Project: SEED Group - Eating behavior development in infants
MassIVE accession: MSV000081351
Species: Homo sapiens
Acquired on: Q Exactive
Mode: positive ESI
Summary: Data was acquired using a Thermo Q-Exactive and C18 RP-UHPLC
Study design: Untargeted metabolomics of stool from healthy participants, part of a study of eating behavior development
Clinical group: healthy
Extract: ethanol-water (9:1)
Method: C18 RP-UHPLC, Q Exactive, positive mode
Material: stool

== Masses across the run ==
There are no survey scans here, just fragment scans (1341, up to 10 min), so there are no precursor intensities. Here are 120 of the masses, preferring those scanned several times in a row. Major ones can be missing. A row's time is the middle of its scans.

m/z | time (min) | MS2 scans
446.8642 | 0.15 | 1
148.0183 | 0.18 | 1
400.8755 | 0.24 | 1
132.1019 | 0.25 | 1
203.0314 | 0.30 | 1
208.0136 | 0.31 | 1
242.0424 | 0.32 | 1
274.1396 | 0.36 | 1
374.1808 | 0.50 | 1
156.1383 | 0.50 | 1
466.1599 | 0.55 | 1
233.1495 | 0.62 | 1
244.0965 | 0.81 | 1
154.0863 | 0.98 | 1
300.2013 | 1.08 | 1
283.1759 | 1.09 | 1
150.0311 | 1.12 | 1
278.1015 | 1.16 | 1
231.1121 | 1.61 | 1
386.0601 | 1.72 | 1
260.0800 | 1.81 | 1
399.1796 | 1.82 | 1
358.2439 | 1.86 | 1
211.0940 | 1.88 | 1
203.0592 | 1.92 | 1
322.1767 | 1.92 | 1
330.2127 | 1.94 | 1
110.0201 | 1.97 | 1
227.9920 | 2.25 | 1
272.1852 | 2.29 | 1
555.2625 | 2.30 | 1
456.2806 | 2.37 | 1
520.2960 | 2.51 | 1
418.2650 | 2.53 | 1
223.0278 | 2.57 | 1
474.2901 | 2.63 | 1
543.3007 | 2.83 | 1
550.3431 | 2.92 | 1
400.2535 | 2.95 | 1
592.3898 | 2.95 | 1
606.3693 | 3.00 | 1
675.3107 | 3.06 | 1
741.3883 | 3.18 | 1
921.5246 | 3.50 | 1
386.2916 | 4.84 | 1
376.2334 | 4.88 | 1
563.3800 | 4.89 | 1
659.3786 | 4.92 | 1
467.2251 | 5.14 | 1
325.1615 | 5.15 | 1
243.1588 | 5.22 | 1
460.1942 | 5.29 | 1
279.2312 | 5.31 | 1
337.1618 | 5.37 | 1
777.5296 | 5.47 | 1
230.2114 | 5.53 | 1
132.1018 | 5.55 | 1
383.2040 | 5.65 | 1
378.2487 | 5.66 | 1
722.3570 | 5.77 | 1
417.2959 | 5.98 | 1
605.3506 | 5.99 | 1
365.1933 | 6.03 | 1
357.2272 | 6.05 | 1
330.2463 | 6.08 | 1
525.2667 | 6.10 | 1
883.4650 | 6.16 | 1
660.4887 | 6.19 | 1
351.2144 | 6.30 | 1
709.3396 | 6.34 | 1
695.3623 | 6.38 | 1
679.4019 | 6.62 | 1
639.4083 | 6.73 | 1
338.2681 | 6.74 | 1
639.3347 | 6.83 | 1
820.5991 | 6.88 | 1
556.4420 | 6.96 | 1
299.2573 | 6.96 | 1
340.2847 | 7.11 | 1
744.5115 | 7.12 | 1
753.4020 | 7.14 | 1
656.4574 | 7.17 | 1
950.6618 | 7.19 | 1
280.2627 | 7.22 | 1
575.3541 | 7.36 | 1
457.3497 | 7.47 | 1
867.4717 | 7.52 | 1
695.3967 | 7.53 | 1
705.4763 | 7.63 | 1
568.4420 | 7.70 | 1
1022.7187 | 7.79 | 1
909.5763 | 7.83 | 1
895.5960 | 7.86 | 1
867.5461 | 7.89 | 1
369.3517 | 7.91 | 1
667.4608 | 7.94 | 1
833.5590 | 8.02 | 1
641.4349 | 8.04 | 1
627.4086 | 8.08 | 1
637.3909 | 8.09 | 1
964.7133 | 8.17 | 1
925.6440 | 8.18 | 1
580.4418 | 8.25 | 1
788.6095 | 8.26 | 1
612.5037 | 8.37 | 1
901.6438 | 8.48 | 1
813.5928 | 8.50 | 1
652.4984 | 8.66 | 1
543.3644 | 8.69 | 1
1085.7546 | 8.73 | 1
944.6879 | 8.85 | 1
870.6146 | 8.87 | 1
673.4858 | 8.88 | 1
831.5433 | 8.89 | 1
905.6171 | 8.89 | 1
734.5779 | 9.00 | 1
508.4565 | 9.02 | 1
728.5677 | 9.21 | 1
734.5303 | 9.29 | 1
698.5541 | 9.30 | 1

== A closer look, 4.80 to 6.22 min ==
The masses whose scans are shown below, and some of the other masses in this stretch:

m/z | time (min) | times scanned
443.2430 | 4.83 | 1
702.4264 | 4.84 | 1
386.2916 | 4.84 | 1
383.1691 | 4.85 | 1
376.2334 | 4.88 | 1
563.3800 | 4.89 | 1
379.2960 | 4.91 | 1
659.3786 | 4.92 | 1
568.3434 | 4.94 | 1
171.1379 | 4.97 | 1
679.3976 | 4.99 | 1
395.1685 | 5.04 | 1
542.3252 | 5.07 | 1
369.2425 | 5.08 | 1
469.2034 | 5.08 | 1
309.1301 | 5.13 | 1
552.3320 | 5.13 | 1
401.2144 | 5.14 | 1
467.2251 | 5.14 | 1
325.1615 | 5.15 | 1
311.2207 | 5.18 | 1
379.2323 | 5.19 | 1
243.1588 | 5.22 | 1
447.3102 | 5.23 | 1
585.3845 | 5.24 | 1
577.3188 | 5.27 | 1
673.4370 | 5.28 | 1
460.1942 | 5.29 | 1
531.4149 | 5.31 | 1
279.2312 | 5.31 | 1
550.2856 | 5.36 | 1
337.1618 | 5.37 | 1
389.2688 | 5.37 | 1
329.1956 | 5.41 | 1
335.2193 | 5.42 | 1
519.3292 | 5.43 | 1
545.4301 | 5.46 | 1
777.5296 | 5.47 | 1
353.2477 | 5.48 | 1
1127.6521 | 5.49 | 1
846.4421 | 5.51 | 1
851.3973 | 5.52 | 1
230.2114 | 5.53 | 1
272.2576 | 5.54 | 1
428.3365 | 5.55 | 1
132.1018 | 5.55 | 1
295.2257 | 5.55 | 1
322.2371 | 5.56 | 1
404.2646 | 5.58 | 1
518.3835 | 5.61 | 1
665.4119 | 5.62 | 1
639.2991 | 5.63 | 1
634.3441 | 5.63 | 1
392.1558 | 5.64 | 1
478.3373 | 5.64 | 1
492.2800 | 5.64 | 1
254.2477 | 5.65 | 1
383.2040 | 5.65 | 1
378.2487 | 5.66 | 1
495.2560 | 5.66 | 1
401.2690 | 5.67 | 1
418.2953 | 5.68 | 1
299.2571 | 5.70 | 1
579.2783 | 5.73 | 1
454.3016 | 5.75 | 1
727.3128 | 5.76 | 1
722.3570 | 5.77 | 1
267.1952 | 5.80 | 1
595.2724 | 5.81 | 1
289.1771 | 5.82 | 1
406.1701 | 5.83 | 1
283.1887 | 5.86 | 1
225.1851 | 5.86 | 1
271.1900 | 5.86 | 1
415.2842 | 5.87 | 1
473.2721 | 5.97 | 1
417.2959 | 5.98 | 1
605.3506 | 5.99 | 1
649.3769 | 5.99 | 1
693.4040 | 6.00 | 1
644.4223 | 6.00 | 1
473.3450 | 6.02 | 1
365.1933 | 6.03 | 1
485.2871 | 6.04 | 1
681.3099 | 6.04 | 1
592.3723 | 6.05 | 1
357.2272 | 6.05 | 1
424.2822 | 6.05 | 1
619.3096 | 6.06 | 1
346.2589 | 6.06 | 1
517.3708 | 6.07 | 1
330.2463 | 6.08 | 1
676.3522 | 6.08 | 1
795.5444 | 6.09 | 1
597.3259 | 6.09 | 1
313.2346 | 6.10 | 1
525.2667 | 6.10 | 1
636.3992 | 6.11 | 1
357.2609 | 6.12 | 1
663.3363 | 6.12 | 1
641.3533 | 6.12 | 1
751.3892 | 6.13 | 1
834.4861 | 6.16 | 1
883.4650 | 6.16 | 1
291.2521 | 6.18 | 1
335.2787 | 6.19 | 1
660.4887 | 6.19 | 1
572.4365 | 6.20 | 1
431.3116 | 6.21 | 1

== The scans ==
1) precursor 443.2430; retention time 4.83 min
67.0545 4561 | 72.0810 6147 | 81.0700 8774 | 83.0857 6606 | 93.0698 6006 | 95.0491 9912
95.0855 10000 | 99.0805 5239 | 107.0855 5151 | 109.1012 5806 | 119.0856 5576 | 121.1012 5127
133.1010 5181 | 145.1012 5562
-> Ion formula C26H35O6+; adduct and structure open.
Peaks: 145.1012 = C11H13+ | 121.1012 = C9H13+ | 119.0856 = C9H11+ | 109.1012 = C8H13+ | 107.0855 = C8H11+ | 99.0805 = C6H11O+ | 95.0855 = C7H11+ | 95.0491 = C6H7O+ | 93.0698 = C7H9+ | 83.0857 = C6H11+ | 81.0700 = C6H9+ | 67.0545 = C5H7+

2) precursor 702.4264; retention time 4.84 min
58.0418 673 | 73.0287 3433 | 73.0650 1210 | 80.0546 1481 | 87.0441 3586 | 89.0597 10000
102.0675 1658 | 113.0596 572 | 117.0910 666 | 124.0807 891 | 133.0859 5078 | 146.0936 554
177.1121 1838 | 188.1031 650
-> Fragments with one fitting formula: 89.0597 C4H9O2+, 87.0441 C4H7O2+, 73.0650 C4H9O+, 73.0287 C3H5O2+. Possible markers: 89.0597 (polyethylene glycol unit).

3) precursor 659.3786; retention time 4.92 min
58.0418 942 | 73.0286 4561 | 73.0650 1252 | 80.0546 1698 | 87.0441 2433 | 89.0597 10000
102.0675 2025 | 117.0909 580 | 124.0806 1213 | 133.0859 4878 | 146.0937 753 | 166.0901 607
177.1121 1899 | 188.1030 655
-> Fragments with one fitting formula: 89.0597 C4H9O2+, 87.0441 C4H7O2+, 73.0650 C4H9O+, 73.0286 C3H5O2+. Possible markers: 89.0597 (polyethylene glycol unit).

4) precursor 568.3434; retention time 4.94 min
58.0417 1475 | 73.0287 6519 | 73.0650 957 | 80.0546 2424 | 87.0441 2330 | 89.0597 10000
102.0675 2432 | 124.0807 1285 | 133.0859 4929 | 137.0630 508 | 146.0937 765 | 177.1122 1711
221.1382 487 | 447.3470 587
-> Fragments with one fitting formula: 89.0597 C4H9O2+, 87.0441 C4H7O2+, 73.0650 C4H9O+, 73.0287 C3H5O2+. Possible markers: 89.0597 (polyethylene glycol unit).

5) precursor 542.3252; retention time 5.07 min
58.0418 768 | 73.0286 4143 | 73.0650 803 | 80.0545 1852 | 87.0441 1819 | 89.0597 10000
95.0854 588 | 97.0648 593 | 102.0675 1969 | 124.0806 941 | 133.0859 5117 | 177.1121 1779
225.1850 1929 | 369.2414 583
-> Formula candidates: C28H49NO7P+, score 0.28. Fragments with one fitting formula: 95.0854 C7H11+, 89.0597 C4H9O2+, 87.0441 C4H7O2+, 73.0650 C4H9O+, 73.0286 C3H5O2+. Possible markers: 89.0597 (polyethylene glycol unit).

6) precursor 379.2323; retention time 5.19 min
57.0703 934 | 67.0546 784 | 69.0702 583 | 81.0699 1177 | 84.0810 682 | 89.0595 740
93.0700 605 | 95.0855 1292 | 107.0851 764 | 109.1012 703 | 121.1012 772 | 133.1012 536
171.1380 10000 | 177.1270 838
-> C18H35O8+; most likely C18H34O8 as [M+H]+. No structure assigned. Another ion of the same compound would help confirm this.
Peaks: 177.1270 = C12H17O+ | 171.1380 = C10H19O2+ | 121.1012 = C9H13+ | 109.1012 = C8H13+ | 107.0851 = C8H11+ | 95.0855 = C7H11+ | 93.0700 = C7H9+ | 89.0595 = C4H9O2+ | 81.0699 = C6H9+ | 69.0702 = C5H9+ | 67.0546 = C5H7+ | 57.0703 = C4H9+

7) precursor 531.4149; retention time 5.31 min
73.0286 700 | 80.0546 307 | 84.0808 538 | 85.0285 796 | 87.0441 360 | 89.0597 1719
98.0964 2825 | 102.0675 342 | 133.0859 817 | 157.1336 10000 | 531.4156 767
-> Ion formula C32H55N2O4+; adduct and structure open.
Peaks: 531.4156 = C32H55N2O4+ precursor | 157.1336 = C8H17N2O+ | 98.0964 = C6H12N+ | 85.0285 = C4H5O2+ | 84.0808 = C5H10N+ | 73.0286 = C3H5O2+

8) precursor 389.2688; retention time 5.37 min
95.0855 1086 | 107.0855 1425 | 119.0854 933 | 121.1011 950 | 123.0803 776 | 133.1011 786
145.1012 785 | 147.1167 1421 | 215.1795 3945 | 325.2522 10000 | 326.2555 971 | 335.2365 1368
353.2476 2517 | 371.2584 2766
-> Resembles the [M+H-H2O]+ spectrum of a known compound (CC(C=CC(=O)O)C1CCC2C3CCC4CC(O)CCC4(C)C3CC(O)C12C, m/z 373.2737); the precursor differs by +O. Ion formula C24H37O4+. Treat the relationship as a lead only.
Peaks: 371.2584 = C24H35O3+ | 353.2476 = C24H33O2+ | 335.2365 = C24H31O+ | 325.2522 = C23H33O+ | 215.1795 = C16H23+ | 147.1167 = C11H15+ | 145.1012 = C11H13+ | 123.0803 = C8H11O+ | 121.1011 = C9H13+ | 119.0854 = C9H11+ | 107.0855 = C8H11+ | 95.0855 = C7H11+

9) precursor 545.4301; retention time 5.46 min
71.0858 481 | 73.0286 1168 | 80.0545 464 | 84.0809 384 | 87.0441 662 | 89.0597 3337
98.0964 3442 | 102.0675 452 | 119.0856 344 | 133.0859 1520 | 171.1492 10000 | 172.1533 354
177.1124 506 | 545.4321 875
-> Fragments with one fitting formula: 98.0964 C6H12N+, 89.0597 C4H9O2+, 87.0441 C4H7O2+, 73.0286 C3H5O2+. Possible markers: 89.0597 (polyethylene glycol unit).

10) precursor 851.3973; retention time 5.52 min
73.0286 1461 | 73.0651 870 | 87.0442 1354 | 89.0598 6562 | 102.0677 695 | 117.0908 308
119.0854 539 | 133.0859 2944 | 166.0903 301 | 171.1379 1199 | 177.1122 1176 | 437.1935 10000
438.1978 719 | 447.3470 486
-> Fragments with one fitting formula: 119.0854 C9H11+, 89.0598 C4H9O2+, 87.0442 C4H7O2+, 73.0651 C4H9O+, 73.0286 C3H5O2+. Possible markers: 89.0598 (polyethylene glycol unit).

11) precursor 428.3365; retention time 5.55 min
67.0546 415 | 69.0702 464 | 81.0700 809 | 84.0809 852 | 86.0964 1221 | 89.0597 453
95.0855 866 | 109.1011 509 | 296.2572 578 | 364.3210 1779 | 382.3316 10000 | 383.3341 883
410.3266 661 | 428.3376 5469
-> C24H46NO5+; most likely C24H45NO5 as [M+H]+. No structure assigned. Likely class: Carboxylic acids and derivatives.
Possible structures for C24H45NO5 [M+H]+ (probability): CCC(C)C(NC(=O)CCCCCCCCCCCCCCCCC(=O)O)C(=O)O (in silico) 0.16 | CC(C)CC(NC(=O)CCCCCCCCCCCCCCCCC(=O)O)C(=O)O (in silico) 0.04 | none of these 0.80
Peaks: 428.3376 = C24H46NO5+ precursor | 410.3266 = C24H44NO4+ | 382.3316 = C23H44NO3+ | 364.3210 = C23H42NO2+ | 296.2572 = C18H34NO2+ | 109.1011 = C8H13+ | 95.0855 = C7H11+ | 86.0964 = C5H12N+ | 84.0809 = C5H10N+ | 81.0700 = C6H9+ | 69.0702 = C5H9+ | 67.0546 = C5H7+

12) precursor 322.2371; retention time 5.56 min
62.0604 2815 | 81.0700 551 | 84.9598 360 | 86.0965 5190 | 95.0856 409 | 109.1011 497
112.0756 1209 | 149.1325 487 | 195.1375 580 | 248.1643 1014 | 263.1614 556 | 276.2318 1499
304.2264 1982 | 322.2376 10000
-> Tentative composition C19H32NO3+.
Possible structures for C19H31NO3 [M+H]+ (probability): CC(C)CNCC1C(=O)OC2CC3(C)CCCC(C)C34OC4C21 0.07 | CC(C)CNCC1C(=O)OC2CC3(C)CCCC4(CO4)C3CC21 0.03 | none of these 0.90
Peaks: 322.2376 = C19H32NO3+ precursor | 304.2264 = C19H30NO2+ | 276.2318 = C18H30NO+ | 248.1643 = C15H22NO2+ | 195.1375 = C12H19O2+ | 149.1325 = C11H17+ | 112.0756 = C6H10NO+ | 109.1011 = C8H13+ | 95.0856 = C7H11+ | 86.0965 = C5H12N+ | 81.0700 = C6H9+ | 62.0604 = C2H8NO+

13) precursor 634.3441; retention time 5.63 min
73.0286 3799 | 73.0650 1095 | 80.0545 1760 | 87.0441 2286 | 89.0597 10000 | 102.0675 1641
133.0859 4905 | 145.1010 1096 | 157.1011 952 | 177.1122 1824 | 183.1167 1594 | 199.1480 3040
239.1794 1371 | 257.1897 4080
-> C30H52NO13+; most likely C30H48O13 as [M+NH4]+. No structure assigned. A better scan would help confirm this.
Peaks: 257.1897 = C18H25O+ | 239.1794 = C18H23+ | 199.1480 = C15H19+ | 183.1167 = C14H15+ | 177.1122 = C8H17O4+ | 157.1011 = C12H13+ | 145.1010 = C11H13+ | 89.0597 = C4H9O2+ | 87.0441 = C4H7O2+ | 73.0650 = C4H9O+ | 73.0286 = C3H5O2+

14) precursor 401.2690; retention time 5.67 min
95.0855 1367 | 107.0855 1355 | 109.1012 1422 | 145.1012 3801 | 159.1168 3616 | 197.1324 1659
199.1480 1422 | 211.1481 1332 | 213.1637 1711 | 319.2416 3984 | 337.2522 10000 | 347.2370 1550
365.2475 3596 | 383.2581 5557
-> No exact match. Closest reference: 3-alpha-7-beta-12-keto, CC(CCC(=O)O)C1CCC2C3C(O)CC4CC(O)CCC4(C)C3CC(=O)C12C ([M+H-H2O]+ 389.2686), shifted by +12.0000 (+C). Ion formula C25H37O4+. Treat the relationship as a lead only.
Peaks: 383.2581 = C25H35O3+ | 365.2475 = C25H33O2+ | 347.2370 = C25H31O+ | 337.2522 = C24H33O+ | 319.2416 = C24H31+ | 213.1637 = C16H21+ | 211.1481 = C16H19+ | 199.1480 = C15H19+ | 197.1324 = C15H17+ | 159.1168 = C12H15+ | 145.1012 = C11H13+ | 107.0855 = C8H11+

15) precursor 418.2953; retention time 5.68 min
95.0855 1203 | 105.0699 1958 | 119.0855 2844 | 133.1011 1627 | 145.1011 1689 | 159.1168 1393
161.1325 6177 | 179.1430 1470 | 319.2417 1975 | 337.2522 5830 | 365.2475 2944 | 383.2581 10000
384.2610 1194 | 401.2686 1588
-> Ion formula C25H40NO4+; adduct and structure open.
Peaks: 401.2686 = C25H37O4+ | 383.2581 = C25H35O3+ | 365.2475 = C25H33O2+ | 337.2522 = C24H33O+ | 319.2417 = C24H31+ | 179.1430 = C12H19O+ | 161.1325 = C12H17+ | 159.1168 = C12H15+ | 145.1011 = C11H13+ | 119.0855 = C9H11+ | 105.0699 = C8H9+ | 95.0855 = C7H11+

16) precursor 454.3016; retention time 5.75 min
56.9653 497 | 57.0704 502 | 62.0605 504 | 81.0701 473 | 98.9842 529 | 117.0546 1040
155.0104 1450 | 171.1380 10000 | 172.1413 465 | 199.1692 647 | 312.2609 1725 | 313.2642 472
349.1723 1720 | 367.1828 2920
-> C21H44NO9+; most likely C21H40O9 as [M+NH4]+. No structure assigned.
Possible structures for C21H40O9 [M+NH4]+ (probability): CCCCCCCC(=O)OCCOCCOCCOCCOCCOCCC(=O)O 0.12 | CCCCC(CC)C(=O)OCCOCCOCCOCCOCCOCCC(=O)O 0.06 | CCCCCCCC(=O)OCCOCCOCCOCCOCCOCC(=O)OC 0.04 | none of these 0.78
Peaks: 199.1692 = C12H23O2+ | 171.1380 = C10H19O2+ | 117.0546 = C5H9O3+ | 81.0701 = C6H9+ | 57.0704 = C4H9+

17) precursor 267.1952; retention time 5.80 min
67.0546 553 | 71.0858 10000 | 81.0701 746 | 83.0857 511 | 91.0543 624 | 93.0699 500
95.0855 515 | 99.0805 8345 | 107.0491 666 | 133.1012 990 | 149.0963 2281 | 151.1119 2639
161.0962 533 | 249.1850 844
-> A weak lead: FA 16:3;O, C16H26O3, [M+H]+.
Peaks: 249.1850 = C16H25O2+ | 151.1119 = C10H15O+ | 149.0963 = C10H13O+ | 107.0491 = C7H7O+ | 99.0805 = C6H11O+ | 95.0855 = C7H11+ | 93.0699 = C7H9+ | 91.0543 = C7H7+ | 83.0857 = C6H11+ | 81.0701 = C6H9+ | 71.0858 = C5H11+ | 67.0546 = C5H7+

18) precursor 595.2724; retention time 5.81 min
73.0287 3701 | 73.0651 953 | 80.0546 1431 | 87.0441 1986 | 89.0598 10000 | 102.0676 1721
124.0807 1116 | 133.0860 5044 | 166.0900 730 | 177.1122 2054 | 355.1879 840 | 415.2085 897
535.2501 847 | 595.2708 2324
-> C28H44NaO12+; most likely C28H44O12 as [M+Na]+. No structure assigned. Another ion of the same compound would help confirm this.
Peaks: 595.2708 = C28H44NaO12+ precursor | 535.2501 = C26H40NaO10+ | 415.2085 = C22H32NaO6+ | 355.1879 = C20H28NaO4+ | 177.1122 = C8H17O4+ | 89.0598 = C4H9O2+ | 87.0441 = C4H7O2+ | 73.0651 = C4H9O+ | 73.0287 = C3H5O2+

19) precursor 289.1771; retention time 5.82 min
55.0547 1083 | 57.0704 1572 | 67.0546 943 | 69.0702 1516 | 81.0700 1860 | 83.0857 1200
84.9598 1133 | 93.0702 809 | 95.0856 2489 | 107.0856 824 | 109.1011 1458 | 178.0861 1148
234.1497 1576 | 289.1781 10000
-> Comes out with scan 17, and the two masses fit one molecule, C16H26O3, as [M+H]+ there and [M+Na]+ here. That would make the ion C16H26NaO3+.
Peaks: 289.1781 = C16H26NaO3+ precursor | 109.1011 = C8H13+ | 107.0856 = C8H11+ | 95.0856 = C7H11+ | 93.0702 = C7H9+ | 83.0857 = C6H11+ | 81.0700 = C6H9+ | 69.0702 = C5H9+ | 67.0546 = C5H7+ | 57.0704 = C4H9+ | 55.0547 = C4H7+

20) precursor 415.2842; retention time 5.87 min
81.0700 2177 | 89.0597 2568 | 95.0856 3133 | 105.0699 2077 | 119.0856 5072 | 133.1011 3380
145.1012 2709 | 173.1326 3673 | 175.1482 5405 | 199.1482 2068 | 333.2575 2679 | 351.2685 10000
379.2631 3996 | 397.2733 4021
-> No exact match. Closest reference: Gitoxigenin, CC12CCC(O)CC1CCC1C2CCC2(C)C(C3=CC(=O)OC3)C(O)CC12O ([M+H-H2O]+ 373.2373), shifted by +42.0470 (+C3H6). Ion formula C26H39O4+. The link is tentative.
Peaks: 397.2733 = C26H37O3+ | 379.2631 = C26H35O2+ | 351.2685 = C25H35O+ | 333.2575 = C25H33+ | 199.1482 = C15H19+ | 175.1482 = C13H19+ | 173.1326 = C13H17+ | 145.1012 = C11H13+ | 119.0856 = C9H11+ | 105.0699 = C8H9+ | 95.0856 = C7H11+ | 81.0700 = C6H9+

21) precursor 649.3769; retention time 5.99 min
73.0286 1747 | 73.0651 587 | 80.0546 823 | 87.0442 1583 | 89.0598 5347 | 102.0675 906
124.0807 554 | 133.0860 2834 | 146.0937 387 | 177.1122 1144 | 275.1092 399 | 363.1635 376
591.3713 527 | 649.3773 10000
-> C30H58NaO13+; most likely C30H58O13 as [M+Na]+. No structure assigned.
Possible structures for C30H58O13 [M+Na]+ (probability): CCCCCCCCCC(=O)OCCOCCOCCOCCOCCOCCOCCOCCOCCOCC(=O)O 0.49 | none of these 0.51
Peaks: 649.3773 = C30H58NaO13+ precursor | 275.1092 = C10H20NaO7+ | 177.1122 = C8H17O4+ | 89.0598 = C4H9O2+ | 87.0442 = C4H7O2+ | 73.0651 = C4H9O+ | 73.0286 = C3H5O2+

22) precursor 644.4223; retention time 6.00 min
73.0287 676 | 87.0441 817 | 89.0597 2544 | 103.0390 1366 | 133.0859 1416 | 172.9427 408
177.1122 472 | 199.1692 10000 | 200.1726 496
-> Comes out with scan 21, and together they fit one molecule, C30H58O13, as [M+Na]+ there and [M+NH4]+ here. Likely CCCCCCCCCC(=O)OCCOCCOCCOCCOCCOCCOCCOCCOCCOCC(=O)O (C30H58O13, [M+NH4]+). Likely class: Carboxylic acids and derivatives.
Possible structures for C30H58O13 [M+NH4]+ (probability): CCCCCCCCCC(=O)OCCOCCOCCOCCOCCOCCOCCOCCOCCOCC(=O)O 0.77 | none of these 0.23
Peaks: 199.1692 = C12H23O2+ | 177.1122 = C8H17O4+ | 103.0390 = C4H7O3+ | 89.0597 = C4H9O2+ | 87.0441 = C4H7O2+ | 73.0287 = C3H5O2+

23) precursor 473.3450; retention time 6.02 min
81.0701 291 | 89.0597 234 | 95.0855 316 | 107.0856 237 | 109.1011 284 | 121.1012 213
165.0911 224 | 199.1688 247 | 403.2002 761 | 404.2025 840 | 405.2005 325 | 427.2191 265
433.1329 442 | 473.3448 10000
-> Ion formula C24H50NaO7+; adduct and structure open. Likely class: Organooxygen compounds. Another ion of the same compound would help confirm this.
Peaks: 473.3448 = C24H50NaO7+ precursor | 199.1688 = C12H23O2+ | 165.0911 = C10H13O2+ | 121.1012 = C9H13+ | 109.1011 = C8H13+ | 107.0856 = C8H11+ | 95.0855 = C7H11+ | 81.0701 = C6H9+

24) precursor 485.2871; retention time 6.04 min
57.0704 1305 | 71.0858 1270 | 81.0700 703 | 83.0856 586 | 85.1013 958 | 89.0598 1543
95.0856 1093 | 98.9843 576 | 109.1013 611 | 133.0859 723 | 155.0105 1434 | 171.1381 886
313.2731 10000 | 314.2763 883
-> A weak lead: LPG 16:0, C22H45O9P, [M+H]+.
Peaks: 313.2731 = C19H37O3+ | 171.1381 = C10H19O2+ | 155.0105 = C3H8O5P+ | 109.1013 = C8H13+ | 98.9843 = H4O4P+ | 95.0856 = C7H11+ | 89.0598 = C4H9O2+ | 85.1013 = C6H13+ | 83.0856 = C6H11+ | 81.0700 = C6H9+ | 71.0858 = C5H11+ | 57.0704 = C4H9+

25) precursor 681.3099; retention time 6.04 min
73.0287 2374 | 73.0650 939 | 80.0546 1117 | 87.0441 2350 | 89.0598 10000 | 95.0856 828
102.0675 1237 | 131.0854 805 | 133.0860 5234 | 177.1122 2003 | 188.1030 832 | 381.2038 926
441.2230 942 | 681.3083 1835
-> Fragments with one fitting formula: 131.0854 C10H11+, 95.0856 C7H11+, 89.0598 C4H9O2+, 87.0441 C4H7O2+, 73.0650 C4H9O+, 73.0287 C3H5O2+. Possible markers: 89.0598 (polyethylene glycol unit).

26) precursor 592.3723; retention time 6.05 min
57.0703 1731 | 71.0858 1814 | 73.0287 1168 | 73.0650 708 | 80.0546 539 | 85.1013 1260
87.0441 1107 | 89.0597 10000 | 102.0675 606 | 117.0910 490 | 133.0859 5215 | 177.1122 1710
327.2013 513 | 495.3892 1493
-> [M+NH4]+ of C26H54O11S; a weak lead is CCCCCCCCCCCCOCCOCCOCCOCCOCCOCCOCCOS(=O)(=O)O or something close to it. Likely class: Organic sulfuric acids and derivatives.
Peaks: 495.3892 = C26H55O8+ | 327.2013 = C14H31O8+ | 177.1122 = C8H17O4+ | 117.0910 = C6H13O2+ | 89.0597 = C4H9O2+ | 87.0441 = C4H7O2+ | 85.1013 = C6H13+ | 73.0650 = C4H9O+ | 73.0287 = C3H5O2+ | 71.0858 = C5H11+ | 57.0703 = C4H9+

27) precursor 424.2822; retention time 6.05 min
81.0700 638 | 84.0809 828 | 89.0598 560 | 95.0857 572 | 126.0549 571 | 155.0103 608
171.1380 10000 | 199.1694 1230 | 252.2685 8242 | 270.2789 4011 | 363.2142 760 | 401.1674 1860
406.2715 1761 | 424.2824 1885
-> A weak lead: LPE O-15:1, C20H42NO6P, [M+H]+. A better scan would help confirm this.
Peaks: 424.2824 = C20H43NO6P+ precursor | 406.2715 = C20H41NO5P+ | 270.2789 = C17H36NO+ | 252.2685 = C17H34N+ | 199.1694 = C12H23O2+ | 171.1380 = C10H19O2+ | 155.0103 = C3H8O5P+ | 126.0549 = C6H8NO2+ | 95.0857 = C7H11+ | 89.0598 = C4H9O2+ | 84.0809 = C5H10N+ | 81.0700 = C6H9+

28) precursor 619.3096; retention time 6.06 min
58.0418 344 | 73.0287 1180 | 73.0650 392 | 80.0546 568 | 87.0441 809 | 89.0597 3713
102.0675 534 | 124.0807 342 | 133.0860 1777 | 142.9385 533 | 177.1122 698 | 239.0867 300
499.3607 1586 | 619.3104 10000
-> Comes out with scan 26, and together they fit one molecule, C26H54O11S, as [M+NH4]+ there and [M+2Na-H]+ here. Going by this scan only: Fragments with one fitting formula: 89.0597 C4H9O2+, 87.0441 C4H7O2+, 73.0650 C4H9O+, 73.0287 C3H5O2+. Possible markers: 89.0597 (polyethylene glycol unit).

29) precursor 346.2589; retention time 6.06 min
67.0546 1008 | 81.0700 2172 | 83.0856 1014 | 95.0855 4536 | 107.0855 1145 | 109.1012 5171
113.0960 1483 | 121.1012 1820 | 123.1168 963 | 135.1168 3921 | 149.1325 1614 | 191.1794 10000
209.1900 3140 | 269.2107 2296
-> C18H36NO5+; most likely C18H32O5 as [M+NH4]+. No structure assigned.
Peaks: 269.2107 = C16H29O3+ | 209.1900 = C14H25O+ | 149.1325 = C11H17+ | 135.1168 = C10H15+ | 123.1168 = C9H15+ | 121.1012 = C9H13+ | 113.0960 = C7H13O+ | 109.1012 = C8H13+ | 107.0855 = C8H11+ | 95.0855 = C7H11+ | 83.0856 = C6H11+ | 81.0700 = C6H9+ | 67.0546 = C5H7+

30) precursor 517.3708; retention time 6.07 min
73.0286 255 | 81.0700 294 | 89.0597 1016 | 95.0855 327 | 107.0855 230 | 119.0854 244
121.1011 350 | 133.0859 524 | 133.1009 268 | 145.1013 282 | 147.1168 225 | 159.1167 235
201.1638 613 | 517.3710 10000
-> C26H54NaO8+; most likely C26H54O8 as [M+Na]+. No structure assigned. Likely class: Organooxygen compounds. Another ion of the same compound would help confirm this.
Peaks: 517.3710 = C26H54NaO8+ precursor | 201.1638 = C15H21+ | 159.1167 = C12H15+ | 147.1168 = C11H15+ | 145.1013 = C11H13+ | 121.1011 = C9H13+ | 119.0854 = C9H11+ | 107.0855 = C8H11+ | 95.0855 = C7H11+ | 89.0597 = C4H9O2+ | 81.0700 = C6H9+ | 73.0286 = C3H5O2+

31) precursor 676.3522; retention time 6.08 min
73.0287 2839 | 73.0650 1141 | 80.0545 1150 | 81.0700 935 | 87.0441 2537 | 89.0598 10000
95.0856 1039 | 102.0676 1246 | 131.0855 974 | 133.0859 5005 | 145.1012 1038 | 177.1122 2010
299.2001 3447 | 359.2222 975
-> Formula candidates: C32H54NO14+, score 0.72. The first would be C32H50O14 as [M+NH4]+. Under C32H54NO14+: assigned ions: 359.2222 C22H31O4+, 299.2001 C20H27O2+, 177.1122 C8H17O4+, 145.1012 C11H13+, 131.0855 C10H11+, 95.0856 C7H11+, 89.0598 C4H9O2+, 87.0441 C4H7O2+, 81.0700 C6H9+, 73.0650 C4H9O+, 73.0287 C3H5O2+.

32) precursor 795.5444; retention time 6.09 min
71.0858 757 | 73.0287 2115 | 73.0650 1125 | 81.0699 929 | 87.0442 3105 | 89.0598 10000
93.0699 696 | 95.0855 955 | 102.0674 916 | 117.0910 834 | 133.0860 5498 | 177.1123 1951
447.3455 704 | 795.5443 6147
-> [M+Na]+ of C39H80O14; best candidate, uncertain: CC(O)COC(C)COC(C)COC(C)COC(C)COC(C)COC(C)COC(C)COC(C)COC(C)COC(C)COC(C)COC(C)CO. Likely class: Organooxygen compounds. Another ion of the same compound would help confirm this.
Peaks: 795.5443 = C39H80NaO14+ precursor | 177.1123 = C8H17O4+ | 117.0910 = C6H13O2+ | 95.0855 = C7H11+ | 93.0699 = C7H9+ | 89.0598 = C4H9O2+ | 87.0442 = C4H7O2+ | 81.0699 = C6H9+ | 73.0650 = C4H9O+ | 73.0287 = C3H5O2+ | 71.0858 = C5H11+

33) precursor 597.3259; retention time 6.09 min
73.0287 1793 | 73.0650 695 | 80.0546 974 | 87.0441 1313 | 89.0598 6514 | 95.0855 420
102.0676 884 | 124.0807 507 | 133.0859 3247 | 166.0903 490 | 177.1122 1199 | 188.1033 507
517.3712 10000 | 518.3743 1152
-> Comes out with scan 26, and together they fit one molecule, C26H54O11S, as [M+NH4]+ there and [M+Na]+ here. [M+Na]+ of C26H54O11S; a weak lead is CCCCCCCCCCCCOCCOCCOCCOCCOCCOCCOCCOS(=O)(=O)O or something close to it. Likely class: Organic sulfuric acids and derivatives. Another ion of the same compound would help confirm this.
Peaks: 517.3712 = C26H54NaO8+ | 177.1122 = C8H17O4+ | 95.0855 = C7H11+ | 89.0598 = C4H9O2+ | 87.0441 = C4H7O2+ | 73.0650 = C4H9O+ | 73.0287 = C3H5O2+

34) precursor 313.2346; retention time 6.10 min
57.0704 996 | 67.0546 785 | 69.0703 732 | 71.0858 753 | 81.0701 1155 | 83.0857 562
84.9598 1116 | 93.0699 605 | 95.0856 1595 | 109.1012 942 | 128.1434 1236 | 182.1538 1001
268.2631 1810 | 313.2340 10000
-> Fragments with one fitting formula: 128.1434 C8H18N+, 109.1012 C8H13+, 95.0856 C7H11+, 93.0699 C7H9+, 83.0857 C6H11+, 81.0701 C6H9+, 71.0858 C5H11+, 69.0703 C5H9+, 67.0546 C5H7+, 57.0704 C4H9+.

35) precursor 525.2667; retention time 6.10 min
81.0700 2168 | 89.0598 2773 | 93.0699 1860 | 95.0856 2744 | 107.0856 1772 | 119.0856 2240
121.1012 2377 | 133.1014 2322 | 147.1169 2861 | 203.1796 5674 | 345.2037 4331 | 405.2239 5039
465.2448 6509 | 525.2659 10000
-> Formula candidates: C22H41N2O12+, score 0.20. Losses from the precursor: C2H4O2 to 465.2448, C6H12O6 to 345.2037. Fragments with one fitting formula: 147.1169 C11H15+, 121.1012 C9H13+, 119.0856 C9H11+, 107.0856 C8H11+, 95.0856 C7H11+, 93.0699 C7H9+, 89.0598 C4H9O2+, 81.0700 C6H9+. Possible markers: 89.0598 (polyethylene glycol unit).

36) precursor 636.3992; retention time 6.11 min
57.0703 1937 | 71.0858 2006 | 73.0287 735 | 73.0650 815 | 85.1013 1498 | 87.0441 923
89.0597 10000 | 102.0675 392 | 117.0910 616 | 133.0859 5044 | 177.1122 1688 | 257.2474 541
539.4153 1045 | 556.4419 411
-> C28H62NO12S+; most likely C28H58O12S as [M+NH4]+. No structure assigned. Likely class: Organic sulfuric acids and derivatives.
Possible structures for C28H58O12S [M+NH4]+ (probability): CCCCCCCCCCCCOCCOCCOCCOCCOCCOCCOCCOCCOS(=O)(=O)O 0.50 | none of these 0.50
Peaks: 539.4153 = C28H59O9+ | 257.2474 = C16H33O2+ | 177.1122 = C8H17O4+ | 117.0910 = C6H13O2+ | 89.0597 = C4H9O2+ | 87.0441 = C4H7O2+ | 85.1013 = C6H13+ | 73.0650 = C4H9O+ | 73.0287 = C3H5O2+ | 71.0858 = C5H11+ | 57.0703 = C4H9+

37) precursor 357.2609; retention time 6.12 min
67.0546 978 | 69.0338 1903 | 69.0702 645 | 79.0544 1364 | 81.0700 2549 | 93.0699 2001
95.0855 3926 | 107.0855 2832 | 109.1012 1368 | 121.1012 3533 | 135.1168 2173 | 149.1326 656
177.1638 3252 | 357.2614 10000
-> [M+Na]+ of C18H38O5; a weak lead is 2-[2-[2-(2-decoxyethoxy)ethoxy]ethoxy]ethanol, CCCCCCCCCCOCCOCCOCCOCCO or something close to it. Likely class: Organooxygen compounds. Another ion of the same compound would help confirm this.
Peaks: 357.2614 = C18H38NaO5+ precursor | 177.1638 = C13H21+ | 149.1326 = C11H17+ | 135.1168 = C10H15+ | 121.1012 = C9H13+ | 109.1012 = C8H13+ | 107.0855 = C8H11+ | 95.0855 = C7H11+ | 93.0699 = C7H9+ | 81.0700 = C6H9+ | 79.0544 = C6H7+ | 69.0702 = C5H9+ | 69.0338 = C4H5O+ | 67.0546 = C5H7+

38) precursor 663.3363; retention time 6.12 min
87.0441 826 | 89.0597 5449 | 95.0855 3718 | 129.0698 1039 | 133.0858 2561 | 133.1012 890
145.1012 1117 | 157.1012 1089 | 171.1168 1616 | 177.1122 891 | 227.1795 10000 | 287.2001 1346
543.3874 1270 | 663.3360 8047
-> Appears at about the same time as scan 36, and together they fit one molecule, C28H58O12S, as [M+NH4]+ there and [M+2Na-H]+ here. Going by this scan only: Formula candidates: C35H51O12+, score 0.68. The first would be C35H50O12 as [M+H]+. Under C35H51O12+: peaks explained: 287.2001 C19H27O2+, 227.1795 C17H23+, 177.1122 C8H17O4+, 171.1168 C13H15+, 157.1012 C12H13+, 145.1012 C11H13+, 129.0698 C10H9+, 95.0855 C7H11+, 89.0597 C4H9O2+, 87.0441 C4H7O2+.

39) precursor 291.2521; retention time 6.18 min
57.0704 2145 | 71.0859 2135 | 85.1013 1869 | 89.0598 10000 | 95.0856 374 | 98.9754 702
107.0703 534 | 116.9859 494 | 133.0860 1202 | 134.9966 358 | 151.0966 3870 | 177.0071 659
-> [M+H]+ of C16H34O4; a weak lead is 2-[2-(2-decoxyethoxy)ethoxy]ethanol, CCCCCCCCCCOCCOCCOCCO or something close to it. Likely class: Organooxygen compounds.
Peaks: 151.0966 = C6H15O4+ | 107.0703 = C4H11O3+ | 85.1013 = C6H13+ | 71.0859 = C5H11+ | 57.0704 = C4H9+

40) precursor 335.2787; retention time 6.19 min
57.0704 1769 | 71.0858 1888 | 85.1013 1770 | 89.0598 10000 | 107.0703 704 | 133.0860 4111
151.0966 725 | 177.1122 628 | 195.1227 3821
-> Comes out with scan 37, and together they fit one molecule, C18H38O5, as [M+Na]+ there and [M+H]+ here. [M+H]+ of C18H38O5; a weak lead is 2-[2-[2-(2-decoxyethoxy)ethoxy]ethoxy]ethanol, CCCCCCCCCCOCCOCCOCCOCCO or something close to it. Likely class: Organooxygen compounds.
Peaks: 195.1227 = C8H19O5+ | 151.0966 = C6H15O4+ | 107.0703 = C4H11O3+ | 85.1013 = C6H13+ | 71.0858 = C5H11+ | 57.0704 = C4H9+

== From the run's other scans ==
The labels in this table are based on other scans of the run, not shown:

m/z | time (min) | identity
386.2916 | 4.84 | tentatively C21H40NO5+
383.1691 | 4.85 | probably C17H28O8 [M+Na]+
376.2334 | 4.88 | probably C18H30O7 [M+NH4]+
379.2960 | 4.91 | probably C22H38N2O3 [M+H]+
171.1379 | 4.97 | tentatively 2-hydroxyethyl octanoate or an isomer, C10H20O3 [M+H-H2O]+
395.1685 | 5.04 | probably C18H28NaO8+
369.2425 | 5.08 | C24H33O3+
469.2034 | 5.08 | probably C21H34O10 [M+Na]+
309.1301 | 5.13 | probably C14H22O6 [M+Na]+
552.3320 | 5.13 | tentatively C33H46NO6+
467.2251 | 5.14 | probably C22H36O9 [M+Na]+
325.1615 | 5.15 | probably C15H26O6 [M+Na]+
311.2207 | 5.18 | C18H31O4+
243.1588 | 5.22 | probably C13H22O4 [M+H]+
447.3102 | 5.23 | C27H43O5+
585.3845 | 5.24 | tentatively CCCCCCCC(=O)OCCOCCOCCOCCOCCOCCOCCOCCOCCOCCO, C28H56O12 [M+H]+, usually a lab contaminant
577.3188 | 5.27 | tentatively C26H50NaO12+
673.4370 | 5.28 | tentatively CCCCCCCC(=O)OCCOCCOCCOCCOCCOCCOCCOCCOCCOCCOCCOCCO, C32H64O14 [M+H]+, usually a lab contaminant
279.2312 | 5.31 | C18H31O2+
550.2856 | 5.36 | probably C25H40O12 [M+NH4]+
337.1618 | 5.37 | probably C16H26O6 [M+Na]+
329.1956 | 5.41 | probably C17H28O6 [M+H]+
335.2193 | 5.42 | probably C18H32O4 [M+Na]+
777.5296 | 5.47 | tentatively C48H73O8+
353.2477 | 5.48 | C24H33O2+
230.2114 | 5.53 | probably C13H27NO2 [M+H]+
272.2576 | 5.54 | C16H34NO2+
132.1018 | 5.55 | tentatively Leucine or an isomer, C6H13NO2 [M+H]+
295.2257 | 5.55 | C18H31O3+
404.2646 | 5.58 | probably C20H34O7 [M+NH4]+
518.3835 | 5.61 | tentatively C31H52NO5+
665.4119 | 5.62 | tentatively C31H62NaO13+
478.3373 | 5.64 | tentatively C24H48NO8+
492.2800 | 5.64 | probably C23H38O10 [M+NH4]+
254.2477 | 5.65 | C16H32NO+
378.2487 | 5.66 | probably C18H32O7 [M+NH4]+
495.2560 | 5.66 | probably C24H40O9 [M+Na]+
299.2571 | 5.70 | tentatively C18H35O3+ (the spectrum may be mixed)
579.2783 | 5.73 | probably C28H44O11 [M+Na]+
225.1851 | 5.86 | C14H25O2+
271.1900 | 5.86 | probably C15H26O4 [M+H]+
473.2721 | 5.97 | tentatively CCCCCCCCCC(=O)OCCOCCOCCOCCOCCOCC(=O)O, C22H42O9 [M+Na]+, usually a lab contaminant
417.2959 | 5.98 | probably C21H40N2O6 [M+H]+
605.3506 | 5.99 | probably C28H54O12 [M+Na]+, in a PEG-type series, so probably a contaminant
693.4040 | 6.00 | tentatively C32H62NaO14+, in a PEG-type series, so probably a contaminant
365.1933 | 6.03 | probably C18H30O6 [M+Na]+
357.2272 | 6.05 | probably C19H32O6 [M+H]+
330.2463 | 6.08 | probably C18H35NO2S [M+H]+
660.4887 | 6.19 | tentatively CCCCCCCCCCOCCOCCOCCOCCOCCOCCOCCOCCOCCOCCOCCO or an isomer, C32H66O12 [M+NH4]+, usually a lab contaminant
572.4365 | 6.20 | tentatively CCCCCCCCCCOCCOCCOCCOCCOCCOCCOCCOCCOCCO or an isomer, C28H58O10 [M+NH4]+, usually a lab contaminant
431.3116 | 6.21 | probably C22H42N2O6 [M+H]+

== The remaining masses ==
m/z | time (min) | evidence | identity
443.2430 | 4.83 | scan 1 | C26H35O6+
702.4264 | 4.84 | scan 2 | not assigned
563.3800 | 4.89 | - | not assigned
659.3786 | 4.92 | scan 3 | not assigned
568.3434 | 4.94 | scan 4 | not assigned
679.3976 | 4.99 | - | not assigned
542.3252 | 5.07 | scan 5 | not assigned
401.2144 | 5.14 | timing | probably [M+Na]+ of the molecule that gives 379.2323 (C18H34O8)
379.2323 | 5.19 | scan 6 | probably C18H34O8 [M+H]+
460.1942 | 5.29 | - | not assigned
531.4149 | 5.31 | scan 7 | C32H55N2O4+
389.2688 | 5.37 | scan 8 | C24H37O4+
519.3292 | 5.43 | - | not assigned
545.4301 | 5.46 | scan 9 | not assigned
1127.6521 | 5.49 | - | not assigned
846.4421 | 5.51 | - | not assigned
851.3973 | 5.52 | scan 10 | not assigned
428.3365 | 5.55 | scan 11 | probably C24H45NO5 [M+H]+
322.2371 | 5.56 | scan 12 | tentatively C19H32NO3+
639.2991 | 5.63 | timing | probably [M+Na]+ of the molecule that gives 634.3441 (C30H48O13)
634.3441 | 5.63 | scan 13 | probably C30H48O13 [M+NH4]+
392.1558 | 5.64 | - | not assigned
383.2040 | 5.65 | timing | probably [M+Na]+ of the molecule that gives 378.2487 (C18H32O7)
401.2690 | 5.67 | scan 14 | C25H37O4+
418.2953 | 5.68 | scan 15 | C25H40NO4+
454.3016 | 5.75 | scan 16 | probably C21H40O9 [M+NH4]+
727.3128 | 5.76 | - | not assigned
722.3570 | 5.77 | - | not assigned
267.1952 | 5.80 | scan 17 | tentatively FA 16:3;O, C16H26O3 [M+H]+
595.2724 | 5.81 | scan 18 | probably C28H44O12 [M+Na]+
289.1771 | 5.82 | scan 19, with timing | probably [M+Na]+ of the molecule that gives 267.1952 (tentatively FA 16:3;O)
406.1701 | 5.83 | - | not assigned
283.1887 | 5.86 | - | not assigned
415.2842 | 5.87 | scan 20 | C26H39O4+
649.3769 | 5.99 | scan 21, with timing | probably [M+Na]+ of the molecule that gives 644.4223 (C30H58O13), usually a lab contaminant
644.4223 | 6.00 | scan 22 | likely CCCCCCCCCC(=O)OCCOCCOCCOCCOCCOCCOCCOCCOCCOCC(=O)O, C30H58O13 [M+NH4]+, usually a lab contaminant
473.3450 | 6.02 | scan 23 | probably C24H50NaO7+
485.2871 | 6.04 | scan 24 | tentatively LPG 16:0, C22H45O9P [M+H]+
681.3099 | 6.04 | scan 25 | not assigned
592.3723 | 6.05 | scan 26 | tentatively CCCCCCCCCCCCOCCOCCOCCOCCOCCOCCOCCOS(=O)(=O)O or an isomer, C26H54O11S [M+NH4]+, usually a lab contaminant
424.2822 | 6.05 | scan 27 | tentatively LPE O-15:1, C20H42NO6P [M+H]+
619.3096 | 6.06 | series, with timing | probably [M+2Na-H]+ of the molecule that gives 592.3723 (tentatively CCCCCCCCCCCCOCCOCCOCCOCCOCCOCCOCCOS(=O)(=O)O or an isomer), usually a lab contaminant
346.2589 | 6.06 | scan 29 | probably C18H32O5 [M+NH4]+
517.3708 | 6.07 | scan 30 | probably C26H54O8 [M+Na]+
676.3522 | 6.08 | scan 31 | not assigned
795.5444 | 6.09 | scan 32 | tentatively CC(O)COC(C)COC(C)COC(C)COC(C)COC(C)COC(C)COC(C)COC(C)COC(C)COC(C)COC(C)COC(C)CO, C39H80O14 [M+Na]+, usually a lab contaminant
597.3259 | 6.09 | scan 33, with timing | probably [M+Na]+ of the molecule that gives 592.3723 (tentatively CCCCCCCCCCCCOCCOCCOCCOCCOCCOCCOCCOS(=O)(=O)O or an isomer), usually a lab contaminant
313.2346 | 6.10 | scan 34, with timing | probably [M+Na]+ of the molecule that gives 291.2521 (tentatively 2-[2-(2-decoxyethoxy)ethoxy]ethanol or an isomer), usually a lab contaminant
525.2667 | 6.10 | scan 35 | not assigned
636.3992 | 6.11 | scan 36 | probably C28H58O12S [M+NH4]+
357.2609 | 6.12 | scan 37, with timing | probably [M+Na]+ of the molecule that gives 335.2787 (C18H38O5), usually a lab contaminant
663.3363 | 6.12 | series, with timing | probably [M+2Na-H]+ of the molecule that gives 636.3992 (C28H58O12S)
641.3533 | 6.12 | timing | probably [M+Na]+ of the molecule that gives 636.3992 (C28H58O12S)
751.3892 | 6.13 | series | probably an ethoxylated polymer, in a series 44.026 Da apart in neutral mass
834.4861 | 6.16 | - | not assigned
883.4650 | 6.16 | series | probably an ethoxylated polymer, in a series 44.026 Da apart in neutral mass
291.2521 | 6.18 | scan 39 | tentatively 2-[2-(2-decoxyethoxy)ethoxy]ethanol or an isomer, C16H34O4 [M+H]+, usually a lab contaminant
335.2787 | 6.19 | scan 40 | tentatively 2-[2-[2-(2-decoxyethoxy)ethoxy]ethoxy]ethanol or an isomer, C18H38O5 [M+H]+, usually a lab contaminant

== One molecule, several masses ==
- At 5.19 min, 2 masses probably come from one molecule, C18H34O8: 379.2323 [M+H]+ and 401.2144 [M+Na]+.
- At 5.63 min, 2 masses probably come from one molecule, C30H48O13: 634.3441 [M+NH4]+ and 639.2991 [M+Na]+.
- At 5.66 min, 2 masses probably come from one molecule, C18H32O7: 378.2487 [M+NH4]+ and 383.2040 [M+Na]+.
- At 5.80 min, 2 masses probably come from one molecule, tentatively FA 16:3;O (C16H26O3): 267.1952 [M+H]+ and 289.1771 [M+Na]+.
- At 6.00 min, 2 masses probably come from one molecule, likely CCCCCCCCCC(=O)OCCOCCOCCOCCOCCOCCOCCOCCOCCOCC(=O)O (C30H58O13), usually a lab contaminant: 644.4223 [M+NH4]+ and 649.3769 [M+Na]+.
- At 6.05 min, 3 masses probably come from one molecule, tentatively CCCCCCCCCCCCOCCOCCOCCOCCOCCOCCOCCOS(=O)(=O)O or an isomer (C26H54O11S), usually a lab contaminant: 592.3723 [M+NH4]+, 597.3259 [M+Na]+ and 619.3096 [M+2Na-H]+.
- At 6.11 min, 3 masses probably come from one molecule, C28H58O12S: 636.3992 [M+NH4]+, 641.3533 [M+Na]+ and 663.3363 [M+2Na-H]+.
- At 6.18 min, 2 masses probably come from one molecule, tentatively 2-[2-(2-decoxyethoxy)ethoxy]ethanol or an isomer (C16H34O4), usually a lab contaminant: 291.2521 [M+H]+ and 313.2346 [M+Na]+.
- At 6.19 min, 2 masses probably come from one molecule, tentatively 2-[2-[2-(2-decoxyethoxy)ethoxy]ethoxy]ethanol or an isomer (C18H38O5), usually a lab contaminant: 335.2787 [M+H]+ and 357.2609 [M+Na]+.